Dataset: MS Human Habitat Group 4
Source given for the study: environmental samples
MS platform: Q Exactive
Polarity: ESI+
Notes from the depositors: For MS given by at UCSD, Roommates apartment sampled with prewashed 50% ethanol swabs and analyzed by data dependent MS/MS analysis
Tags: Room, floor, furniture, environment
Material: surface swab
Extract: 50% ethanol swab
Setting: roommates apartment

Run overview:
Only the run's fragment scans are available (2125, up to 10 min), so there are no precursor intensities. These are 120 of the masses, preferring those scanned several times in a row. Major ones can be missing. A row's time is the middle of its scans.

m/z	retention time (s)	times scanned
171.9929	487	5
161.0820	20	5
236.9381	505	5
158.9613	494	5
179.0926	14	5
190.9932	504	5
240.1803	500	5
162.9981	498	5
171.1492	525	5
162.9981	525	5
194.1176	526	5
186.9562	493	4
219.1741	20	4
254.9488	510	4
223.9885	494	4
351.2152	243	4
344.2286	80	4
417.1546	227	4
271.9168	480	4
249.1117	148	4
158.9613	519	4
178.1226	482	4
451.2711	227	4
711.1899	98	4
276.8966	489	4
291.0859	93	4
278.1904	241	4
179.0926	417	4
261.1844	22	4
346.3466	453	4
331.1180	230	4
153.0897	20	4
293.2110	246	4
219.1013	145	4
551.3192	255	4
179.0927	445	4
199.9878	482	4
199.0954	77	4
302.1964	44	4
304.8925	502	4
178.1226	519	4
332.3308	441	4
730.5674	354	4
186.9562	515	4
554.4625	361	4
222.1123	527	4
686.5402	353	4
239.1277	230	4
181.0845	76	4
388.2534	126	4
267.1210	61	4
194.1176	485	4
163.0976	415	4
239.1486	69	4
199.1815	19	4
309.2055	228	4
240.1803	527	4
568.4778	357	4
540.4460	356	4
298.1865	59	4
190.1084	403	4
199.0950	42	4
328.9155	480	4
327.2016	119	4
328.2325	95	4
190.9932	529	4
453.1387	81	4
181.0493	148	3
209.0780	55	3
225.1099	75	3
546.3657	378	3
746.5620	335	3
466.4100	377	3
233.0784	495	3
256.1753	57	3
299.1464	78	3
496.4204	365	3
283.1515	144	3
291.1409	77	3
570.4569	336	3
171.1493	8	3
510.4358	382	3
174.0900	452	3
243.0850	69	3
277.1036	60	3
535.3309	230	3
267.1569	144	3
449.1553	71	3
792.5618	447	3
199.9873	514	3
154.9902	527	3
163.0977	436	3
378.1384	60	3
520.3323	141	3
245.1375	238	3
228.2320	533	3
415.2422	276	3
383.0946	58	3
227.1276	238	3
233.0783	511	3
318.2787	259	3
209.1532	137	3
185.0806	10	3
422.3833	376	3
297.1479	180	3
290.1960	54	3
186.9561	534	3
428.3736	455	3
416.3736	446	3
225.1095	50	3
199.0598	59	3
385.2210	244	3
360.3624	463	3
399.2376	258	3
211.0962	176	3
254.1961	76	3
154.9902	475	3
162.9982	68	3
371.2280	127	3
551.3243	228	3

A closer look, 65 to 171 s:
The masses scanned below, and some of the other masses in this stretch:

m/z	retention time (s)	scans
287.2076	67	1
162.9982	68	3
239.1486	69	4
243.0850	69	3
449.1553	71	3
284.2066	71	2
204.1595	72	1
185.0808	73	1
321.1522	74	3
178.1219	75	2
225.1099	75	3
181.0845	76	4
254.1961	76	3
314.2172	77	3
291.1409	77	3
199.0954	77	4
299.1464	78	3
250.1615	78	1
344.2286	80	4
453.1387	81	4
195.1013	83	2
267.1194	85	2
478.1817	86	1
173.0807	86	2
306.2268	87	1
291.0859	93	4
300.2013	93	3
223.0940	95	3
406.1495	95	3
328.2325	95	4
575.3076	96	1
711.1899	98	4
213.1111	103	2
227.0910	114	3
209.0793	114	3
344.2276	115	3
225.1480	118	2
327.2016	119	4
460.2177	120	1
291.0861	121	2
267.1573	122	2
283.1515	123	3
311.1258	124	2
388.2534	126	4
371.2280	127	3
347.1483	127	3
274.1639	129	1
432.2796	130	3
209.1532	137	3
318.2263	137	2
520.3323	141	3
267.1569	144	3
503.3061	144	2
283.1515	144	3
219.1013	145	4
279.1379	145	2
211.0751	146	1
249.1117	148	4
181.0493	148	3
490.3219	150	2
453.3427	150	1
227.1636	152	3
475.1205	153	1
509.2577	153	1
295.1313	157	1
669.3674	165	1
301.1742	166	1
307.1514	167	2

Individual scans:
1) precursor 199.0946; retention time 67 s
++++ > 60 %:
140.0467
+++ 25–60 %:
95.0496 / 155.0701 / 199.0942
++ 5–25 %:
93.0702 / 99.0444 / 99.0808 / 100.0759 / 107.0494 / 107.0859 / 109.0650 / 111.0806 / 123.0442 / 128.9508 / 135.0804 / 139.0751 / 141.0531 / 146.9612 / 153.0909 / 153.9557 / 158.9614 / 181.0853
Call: Mass differences fit H2O to 181.0853. Fragments with one fitting formula: 123.0442 C7H7O2+, 99.0808 C6H11O+.

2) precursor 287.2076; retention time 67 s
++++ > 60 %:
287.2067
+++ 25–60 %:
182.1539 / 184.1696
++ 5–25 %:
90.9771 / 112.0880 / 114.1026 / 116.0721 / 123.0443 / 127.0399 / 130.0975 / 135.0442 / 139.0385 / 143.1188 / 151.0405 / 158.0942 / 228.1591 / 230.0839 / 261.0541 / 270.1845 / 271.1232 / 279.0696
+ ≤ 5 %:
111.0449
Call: Fragments with one fitting formula: 143.1188 C7H15N2O+, 130.0975 C5H12N3O+, 114.1026 C5H12N3+.

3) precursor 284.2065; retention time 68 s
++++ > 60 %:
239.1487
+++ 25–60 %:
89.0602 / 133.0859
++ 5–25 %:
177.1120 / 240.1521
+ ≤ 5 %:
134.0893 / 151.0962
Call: Tentatively 3,6,9,12,15-Pentaoxaheptadecan-1-ol, CCOCCOCCOCCOCCOCCO (C12H26O6, [M+NH4]+). Likely class: Organooxygen compounds.
Fragment ions: m/z 89.0602 C4H9O2+; m/z 151.0962 C6H15O4+ (loss of C6H15NO2); m/z 239.1487 C10H23O6+ (loss of C2H7N)
Structure candidates for C12H26O6 [M+NH4]+, most likely first: 3,6,9,12,15-Pentaoxaheptadecan-1-ol, CCOCCOCCOCCOCCOCCO: 0.55; none of these: 0.45

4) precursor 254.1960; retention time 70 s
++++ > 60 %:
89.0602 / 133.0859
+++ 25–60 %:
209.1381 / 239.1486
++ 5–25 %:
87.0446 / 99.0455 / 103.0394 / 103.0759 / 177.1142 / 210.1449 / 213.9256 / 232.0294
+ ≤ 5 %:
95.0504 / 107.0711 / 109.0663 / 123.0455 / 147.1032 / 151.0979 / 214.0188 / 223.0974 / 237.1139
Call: Best ion formula, uncertain: C11H28NO5+.
Fragment ions: m/z 87.0446 C4H7O2+; m/z 89.0602 C4H9O2+; m/z 103.0394 C4H7O3+; m/z 103.0759 C5H11O2+; m/z 107.0711 C4H11O3+ (loss of C7H17NO2); m/z 209.1381 C9H21O5+ (loss of C2H7N)

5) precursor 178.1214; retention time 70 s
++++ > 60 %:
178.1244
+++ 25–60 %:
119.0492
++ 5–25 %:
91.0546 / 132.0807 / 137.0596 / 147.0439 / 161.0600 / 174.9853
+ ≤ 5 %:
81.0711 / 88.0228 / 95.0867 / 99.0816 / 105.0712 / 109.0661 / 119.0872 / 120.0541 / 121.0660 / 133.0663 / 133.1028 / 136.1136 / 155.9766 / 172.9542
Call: Mass differences fit C2H6O to 132.0807, C3H9N to 119.0492. Fragments with one fitting formula: 132.0807 C9H10N+, 91.0546 C7H7+.

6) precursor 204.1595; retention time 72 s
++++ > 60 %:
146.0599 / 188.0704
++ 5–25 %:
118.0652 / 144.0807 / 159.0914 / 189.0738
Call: Best ion formula, uncertain: C10H22NO3+. The call may need more than this one scan. Some main peaks are unassigned, so the spectrum may be mixed.

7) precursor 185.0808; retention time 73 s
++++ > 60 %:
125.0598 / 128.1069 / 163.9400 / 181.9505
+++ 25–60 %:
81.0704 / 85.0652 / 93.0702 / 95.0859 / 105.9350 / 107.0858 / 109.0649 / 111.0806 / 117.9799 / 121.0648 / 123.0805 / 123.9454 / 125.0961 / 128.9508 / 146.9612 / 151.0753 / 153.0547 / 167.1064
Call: C9H13O4+; most likely C9H12O4 as [M+H]+. No structure assigned.

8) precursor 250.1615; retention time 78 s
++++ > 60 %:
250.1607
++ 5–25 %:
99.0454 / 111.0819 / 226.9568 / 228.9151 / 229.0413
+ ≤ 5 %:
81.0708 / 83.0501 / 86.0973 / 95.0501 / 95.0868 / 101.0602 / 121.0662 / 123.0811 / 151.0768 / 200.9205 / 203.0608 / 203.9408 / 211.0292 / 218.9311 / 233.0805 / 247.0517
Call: Fragments with one fitting formula: 81.0708 C6H9+.

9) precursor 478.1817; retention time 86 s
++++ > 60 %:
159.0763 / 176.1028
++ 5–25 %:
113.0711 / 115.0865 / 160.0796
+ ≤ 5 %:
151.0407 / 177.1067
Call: Fragments with one fitting formula: 159.0763 C6H11N2O3+, 115.0865 C5H11N2O+, 113.0711 C5H9N2O+.

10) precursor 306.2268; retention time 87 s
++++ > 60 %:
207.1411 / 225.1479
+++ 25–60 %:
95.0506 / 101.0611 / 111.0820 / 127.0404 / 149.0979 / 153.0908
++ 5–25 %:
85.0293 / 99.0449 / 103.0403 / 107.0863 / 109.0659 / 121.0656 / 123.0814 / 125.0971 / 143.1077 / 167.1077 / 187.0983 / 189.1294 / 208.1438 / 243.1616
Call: Best ion formula, uncertain: C15H32NO5+. The call may need more than this one scan.

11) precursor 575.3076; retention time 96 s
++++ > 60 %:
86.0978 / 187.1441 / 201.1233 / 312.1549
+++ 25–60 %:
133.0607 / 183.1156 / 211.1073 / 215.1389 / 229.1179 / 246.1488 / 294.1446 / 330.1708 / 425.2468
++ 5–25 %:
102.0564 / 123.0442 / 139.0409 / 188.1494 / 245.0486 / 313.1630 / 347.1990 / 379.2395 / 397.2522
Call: Fragments with one fitting formula: 123.0442 C7H7O2+.

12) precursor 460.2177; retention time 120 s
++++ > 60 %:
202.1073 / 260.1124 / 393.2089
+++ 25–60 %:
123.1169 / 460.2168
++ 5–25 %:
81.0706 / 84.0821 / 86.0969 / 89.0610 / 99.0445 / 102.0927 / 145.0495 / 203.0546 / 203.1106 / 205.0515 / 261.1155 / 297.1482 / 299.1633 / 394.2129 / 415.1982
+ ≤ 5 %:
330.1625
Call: Fragments with one fitting formula: 123.1169 C9H15+, 99.0445 C5H7O2+, 86.0969 C5H12N+, 81.0706 C6H9+.

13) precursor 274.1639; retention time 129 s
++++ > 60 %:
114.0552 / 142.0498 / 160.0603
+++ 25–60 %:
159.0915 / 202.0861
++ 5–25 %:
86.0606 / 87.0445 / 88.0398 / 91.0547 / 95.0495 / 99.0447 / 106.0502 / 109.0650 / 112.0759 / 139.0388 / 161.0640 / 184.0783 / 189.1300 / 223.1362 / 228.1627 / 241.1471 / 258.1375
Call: C13H24NO5+; most likely C13H23NO5 as [M+H]+. No structure assigned. Likely class: Carboxylic acids and derivatives.
Fragment ions: m/z 86.0606 C4H8NO+ (loss of C9H16O4); m/z 87.0445 C4H7O2+ (loss of C9H17NO3); m/z 88.0398 C3H6NO2+ (loss of C10H18O3); m/z 91.0547 C7H7+; m/z 95.0495 C6H7O+ (loss of C7H17NO4); m/z 99.0447 C5H7O2+ (loss of C8H17NO3); m/z 106.0502 C3H8NO3+ (loss of C10H16O2); m/z 109.0650 C7H9O+ (loss of C6H15NO4); m/z 112.0759 C6H10NO+ (loss of C7H14O4); m/z 114.0552 C5H8NO2+ (loss of C8H16O3); m/z 139.0388 C7H7O3+; m/z 142.0498 C6H8NO3+ (loss of C7H16O2); m/z 160.0603 C6H10NO4+ (loss of C7H14O)

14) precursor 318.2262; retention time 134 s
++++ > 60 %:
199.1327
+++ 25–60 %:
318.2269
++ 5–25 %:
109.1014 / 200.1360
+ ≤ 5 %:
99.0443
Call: Best ion formula, uncertain: C16H32NO5+. The call may need more than this one scan.
Fragment ions: m/z 99.0443 C5H7O2+; m/z 109.1014 C8H13+; m/z 199.1327 C11H19O3+ (loss of C5H13NO2); m/z 318.2269 C16H32NO5+ (precursor)

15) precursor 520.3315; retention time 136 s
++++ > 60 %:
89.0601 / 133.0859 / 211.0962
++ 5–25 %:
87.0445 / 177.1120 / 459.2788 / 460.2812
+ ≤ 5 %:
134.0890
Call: [M+NH4]+ of C22H46O12, probably undecaethylene glycol, OCCOCCOCCOCCOCCOCCOCCOCCOCCOCCOCCO. Likely class: Organooxygen compounds.
Fragment ions: m/z 87.0445 C4H7O2+; m/z 89.0601 C4H9O2+ from *CCOCCO; m/z 177.1120 C8H17O4+ from *CCOCCOCCOCCO; m/z 211.0962 C11H15O4+; m/z 459.2788 C20H43O11+ from *OCCOCCOCCOCCOCCOCCOCCOCCOCCOCCO
Structure candidates for C22H46O12 [M+NH4]+, most likely first: undecaethylene glycol, OCCOCCOCCOCCOCCOCCOCCOCCOCCOCCOCCO: 0.89; none of these: 0.11

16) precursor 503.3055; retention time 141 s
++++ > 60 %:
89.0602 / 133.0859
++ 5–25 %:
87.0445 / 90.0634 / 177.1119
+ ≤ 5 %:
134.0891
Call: Comes out with scan 15, and together they fit one molecule, C22H46O12, as [M+NH4]+ there and [M+H]+ here. [M+H]+ of undecaethylene glycol (C22H46O12); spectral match. OCCOCCOCCOCCOCCOCCOCCOCCOCCOCCOCCO. Class: Organic oxygen compounds / Organooxygen compounds.
Fragment ions: m/z 87.0445 C4H7O2+; m/z 89.0602 C4H9O2+ from *CCOCCO; m/z 177.1119 C8H17O4+ from *CCOCCOCCOCCO

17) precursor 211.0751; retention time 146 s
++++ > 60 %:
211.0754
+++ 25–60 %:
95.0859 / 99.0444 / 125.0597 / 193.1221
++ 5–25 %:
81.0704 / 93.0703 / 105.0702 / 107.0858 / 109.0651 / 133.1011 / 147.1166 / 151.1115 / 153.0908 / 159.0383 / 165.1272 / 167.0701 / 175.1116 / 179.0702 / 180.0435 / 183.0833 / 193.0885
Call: Best ion formula, uncertain: C14H11O2+. The call may need more than this one scan.

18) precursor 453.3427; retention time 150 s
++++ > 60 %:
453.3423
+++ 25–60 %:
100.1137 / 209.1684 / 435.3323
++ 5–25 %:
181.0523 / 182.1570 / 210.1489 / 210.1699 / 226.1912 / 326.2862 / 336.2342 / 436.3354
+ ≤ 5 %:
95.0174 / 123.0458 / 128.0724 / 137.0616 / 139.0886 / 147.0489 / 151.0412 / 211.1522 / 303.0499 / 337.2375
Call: Best ion formula, uncertain: C24H45N4O4+. A better scan would help confirm this.
Fragment ions: m/z 181.0523 C12H7NO+•; m/z 210.1489 C12H20NO2+; m/z 226.1912 C12H24N3O+; m/z 326.2862 C23H36N+; m/z 435.3323 C24H43N4O3+ (loss of H2O); m/z 453.3423 C24H45N4O4+ (precursor)

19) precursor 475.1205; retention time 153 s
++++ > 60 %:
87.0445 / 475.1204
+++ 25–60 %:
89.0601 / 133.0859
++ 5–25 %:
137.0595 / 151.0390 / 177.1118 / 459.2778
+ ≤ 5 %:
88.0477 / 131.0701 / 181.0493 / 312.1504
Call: Tentatively COc1cc(C(=O)OCC2OC(Oc3ccc(O)cc3OC)C(O)C(O)C2O)ccc1O or a related isomer (C21H24O11, [M+Na]+).
Fragment ions: m/z 87.0445 C4H7O2+; m/z 89.0601 C4H9O2+; m/z 131.0701 C6H11O3+; m/z 137.0595 C8H9O2+; m/z 151.0390 C8H7O3+; m/z 177.1118 C8H17O4+; m/z 181.0493 C9H9O4+; m/z 475.1204 C21H24NaO11+ (precursor)

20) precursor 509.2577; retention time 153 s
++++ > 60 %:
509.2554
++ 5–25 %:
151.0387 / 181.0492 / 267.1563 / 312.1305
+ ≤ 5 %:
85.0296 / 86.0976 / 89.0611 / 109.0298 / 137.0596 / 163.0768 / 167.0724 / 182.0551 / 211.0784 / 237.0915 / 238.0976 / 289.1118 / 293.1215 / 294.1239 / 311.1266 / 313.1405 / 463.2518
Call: Best ion formula, uncertain: C21H42NaO12+. This ion alone may not settle the call.
Fragment ions: m/z 137.0596 C8H9O2+; m/z 151.0387 C8H7O3+; m/z 181.0492 C9H9O4+; m/z 237.0915 C16H13O2+; m/z 267.1563 C13H24NaO4+; m/z 289.1118 C9H21O10+; m/z 293.1215 C10H22NaO8+; m/z 463.2518 C20H40NaO10+ (loss of CH2O2); m/z 509.2554 C21H42NaO12+ (precursor)

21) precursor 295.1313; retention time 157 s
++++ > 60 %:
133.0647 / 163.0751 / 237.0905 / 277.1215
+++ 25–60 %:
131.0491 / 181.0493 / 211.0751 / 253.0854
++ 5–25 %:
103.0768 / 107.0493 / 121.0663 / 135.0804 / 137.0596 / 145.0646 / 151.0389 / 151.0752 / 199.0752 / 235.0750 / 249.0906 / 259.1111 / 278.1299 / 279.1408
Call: Best ion formula, uncertain: C19H19O3+.
Fragment ions: m/z 107.0493 C7H7O+ (loss of C12H12O2); m/z 131.0491 C9H7O+ (loss of C10H12O2); m/z 133.0647 C9H9O+ (loss of C10H10O2); m/z 135.0804 C9H11O+ (loss of C10H8O2); m/z 137.0596 C8H9O2+ (loss of C11H10O); m/z 145.0646 C10H9O+ (loss of C9H10O2); m/z 151.0389 C8H7O3+ (loss of C11H12); m/z 151.0752 C9H11O2+ (loss of C10H8O); m/z 163.0751 C10H11O2+ (loss of C9H8O); m/z 199.0752 C13H11O2+ (loss of C6H8O); m/z 211.0751 C14H11O2+ (loss of C5H8O); m/z 235.0750 C16H11O2+ (loss of C3H8O); m/z 237.0905 C16H13O2+ (loss of C3H6O); m/z 249.0906 C17H13O2+ (loss of C2H6O); m/z 253.0854 C16H13O3+ (loss of C3H6); m/z 259.1111 C19H15O+ (loss of 2 H2O); m/z 277.1215 C19H17O2+ (loss of H2O); m/z 278.1299 C19H18O2+•

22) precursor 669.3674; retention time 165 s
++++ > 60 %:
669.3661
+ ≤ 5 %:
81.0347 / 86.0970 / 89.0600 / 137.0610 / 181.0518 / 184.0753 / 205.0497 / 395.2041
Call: Fragments with one fitting formula: 89.0600 C4H9O2+, 86.0970 C5H12N+.

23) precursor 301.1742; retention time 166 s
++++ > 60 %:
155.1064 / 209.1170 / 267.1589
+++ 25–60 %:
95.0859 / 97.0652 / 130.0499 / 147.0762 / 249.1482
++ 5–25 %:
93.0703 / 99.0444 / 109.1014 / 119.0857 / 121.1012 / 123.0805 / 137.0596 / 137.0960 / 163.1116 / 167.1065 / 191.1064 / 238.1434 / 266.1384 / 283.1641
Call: Mass differences fit H2O to 283.1641, H2O + NH3 to 266.1384. Fragments with one fitting formula: 147.0762 C5H11N2O3+, 130.0499 C5H8NO3+, 123.0805 C8H11O+, 121.1012 C9H13+, 119.0857 C9H11+, 109.1014 C8H13+, 99.0444 C5H7O2+, 97.0652 C6H9O+, 95.0859 C7H11+, 93.0703 C7H9+.

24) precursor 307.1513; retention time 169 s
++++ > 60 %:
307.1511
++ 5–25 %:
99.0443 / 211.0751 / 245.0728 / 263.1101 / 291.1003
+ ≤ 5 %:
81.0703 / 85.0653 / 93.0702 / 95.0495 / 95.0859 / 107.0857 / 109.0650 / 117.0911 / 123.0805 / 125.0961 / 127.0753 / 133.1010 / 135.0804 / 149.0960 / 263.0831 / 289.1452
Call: C15H24NaO5+; most likely C15H24O5 as [M+Na]+. No structure assigned.
Fragment ions: m/z 81.0703 C6H9+; m/z 85.0653 C5H9O+; m/z 93.0702 C7H9+; m/z 95.0495 C6H7O+; m/z 95.0859 C7H11+; m/z 99.0443 C5H7O2+; m/z 107.0857 C8H11+; m/z 109.0650 C7H9O+ (loss of C8H15NaO4); m/z 117.0911 C6H13O2+ (loss of C9H11NaO3); m/z 123.0805 C8H11O+ (loss of C7H13NaO4); m/z 125.0961 C8H13O+ (loss of C7H11NaO4); m/z 127.0753 C7H11O2+ (loss of C8H13NaO3); m/z 135.0804 C9H11O+ (loss of C6H13NaO4); m/z 149.0960 C10H13O+ (loss of C5H11NaO4); m/z 307.1511 C15H24NaO5+ (precursor)

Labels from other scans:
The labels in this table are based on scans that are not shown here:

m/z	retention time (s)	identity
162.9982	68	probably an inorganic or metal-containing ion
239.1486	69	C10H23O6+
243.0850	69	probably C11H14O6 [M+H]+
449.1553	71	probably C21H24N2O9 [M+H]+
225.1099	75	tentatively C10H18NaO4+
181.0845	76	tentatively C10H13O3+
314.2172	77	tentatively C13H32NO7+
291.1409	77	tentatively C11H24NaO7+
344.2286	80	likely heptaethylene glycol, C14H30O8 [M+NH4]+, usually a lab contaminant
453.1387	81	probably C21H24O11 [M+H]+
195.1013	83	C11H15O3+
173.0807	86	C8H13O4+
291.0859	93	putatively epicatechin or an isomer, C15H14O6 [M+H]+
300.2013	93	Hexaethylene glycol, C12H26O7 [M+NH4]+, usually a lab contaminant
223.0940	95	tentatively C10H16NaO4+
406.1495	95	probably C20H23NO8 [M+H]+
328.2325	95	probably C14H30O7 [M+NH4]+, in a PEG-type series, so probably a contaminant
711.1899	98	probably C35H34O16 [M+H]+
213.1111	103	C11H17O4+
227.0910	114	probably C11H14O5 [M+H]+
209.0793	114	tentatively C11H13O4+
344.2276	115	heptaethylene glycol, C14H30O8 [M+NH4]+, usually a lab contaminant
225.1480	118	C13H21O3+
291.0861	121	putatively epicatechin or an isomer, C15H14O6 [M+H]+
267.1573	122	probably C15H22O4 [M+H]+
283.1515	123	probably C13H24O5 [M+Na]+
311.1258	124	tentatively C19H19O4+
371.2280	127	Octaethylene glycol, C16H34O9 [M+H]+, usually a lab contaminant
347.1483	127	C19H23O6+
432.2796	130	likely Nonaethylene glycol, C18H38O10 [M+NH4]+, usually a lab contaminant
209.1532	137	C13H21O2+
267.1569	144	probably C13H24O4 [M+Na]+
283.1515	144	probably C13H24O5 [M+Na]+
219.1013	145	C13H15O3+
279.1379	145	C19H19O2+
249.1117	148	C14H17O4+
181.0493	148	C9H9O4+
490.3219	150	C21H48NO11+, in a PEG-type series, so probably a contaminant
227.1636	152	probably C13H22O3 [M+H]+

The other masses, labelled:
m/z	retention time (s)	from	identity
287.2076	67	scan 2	no label
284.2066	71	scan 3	tentatively 3,6,9,12,15-Pentaoxaheptadecan-1-ol, C12H26O6 [M+NH4]+, usually a lab contaminant
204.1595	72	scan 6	tentatively C10H22NO3+ (the spectrum may be mixed)
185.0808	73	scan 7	probably C9H12O4 [M+H]+
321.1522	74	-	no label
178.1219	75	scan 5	no label
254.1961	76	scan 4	tentatively C11H28NO5+
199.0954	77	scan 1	no label
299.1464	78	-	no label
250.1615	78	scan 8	no label
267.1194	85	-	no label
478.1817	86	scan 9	no label
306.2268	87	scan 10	tentatively C15H32NO5+
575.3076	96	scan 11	no label
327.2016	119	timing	probably [M+H]+ of the molecule that gives 344.2276 (heptaethylene glycol), usually a lab contaminant
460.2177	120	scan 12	no label
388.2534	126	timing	probably [M+NH4]+ of the molecule that gives 371.2280 (Octaethylene glycol), usually a lab contaminant
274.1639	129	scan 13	probably C13H23NO5 [M+H]+
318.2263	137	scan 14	tentatively C16H32NO5+
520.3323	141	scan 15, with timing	probably [M+NH4]+ of the molecule that gives 503.3061 (putatively undecaethylene glycol), usually a lab contaminant
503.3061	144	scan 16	putatively undecaethylene glycol, C22H46O12 [M+H]+, usually a lab contaminant
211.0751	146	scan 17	tentatively C14H11O2+
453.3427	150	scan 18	tentatively C24H45N4O4+
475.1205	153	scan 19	tentatively COc1cc(C(=O)OCC2OC(Oc3ccc(O)cc3OC)C(O)C(O)C2O)ccc1O or an isomer, C21H24O11 [M+Na]+
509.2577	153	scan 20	tentatively C21H42NaO12+
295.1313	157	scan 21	tentatively C19H19O3+
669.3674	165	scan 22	no label
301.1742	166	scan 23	no label
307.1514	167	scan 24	probably C15H24O5 [M+Na]+

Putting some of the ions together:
- At 115 s, 2 masses probably come from one molecule, heptaethylene glycol (C14H30O8), usually a lab contaminant: 344.2276 [M+NH4]+ and 327.2016 [M+H]+.
- At 127 s, 2 masses probably come from one molecule, Octaethylene glycol (C16H34O9), usually a lab contaminant: 371.2280 [M+H]+ and 388.2534 [M+NH4]+.
- At 144 s, 2 masses probably come from one molecule, putatively undecaethylene glycol (C22H46O12), usually a lab contaminant: 503.3061 [M+H]+ and 520.3323 [M+NH4]+.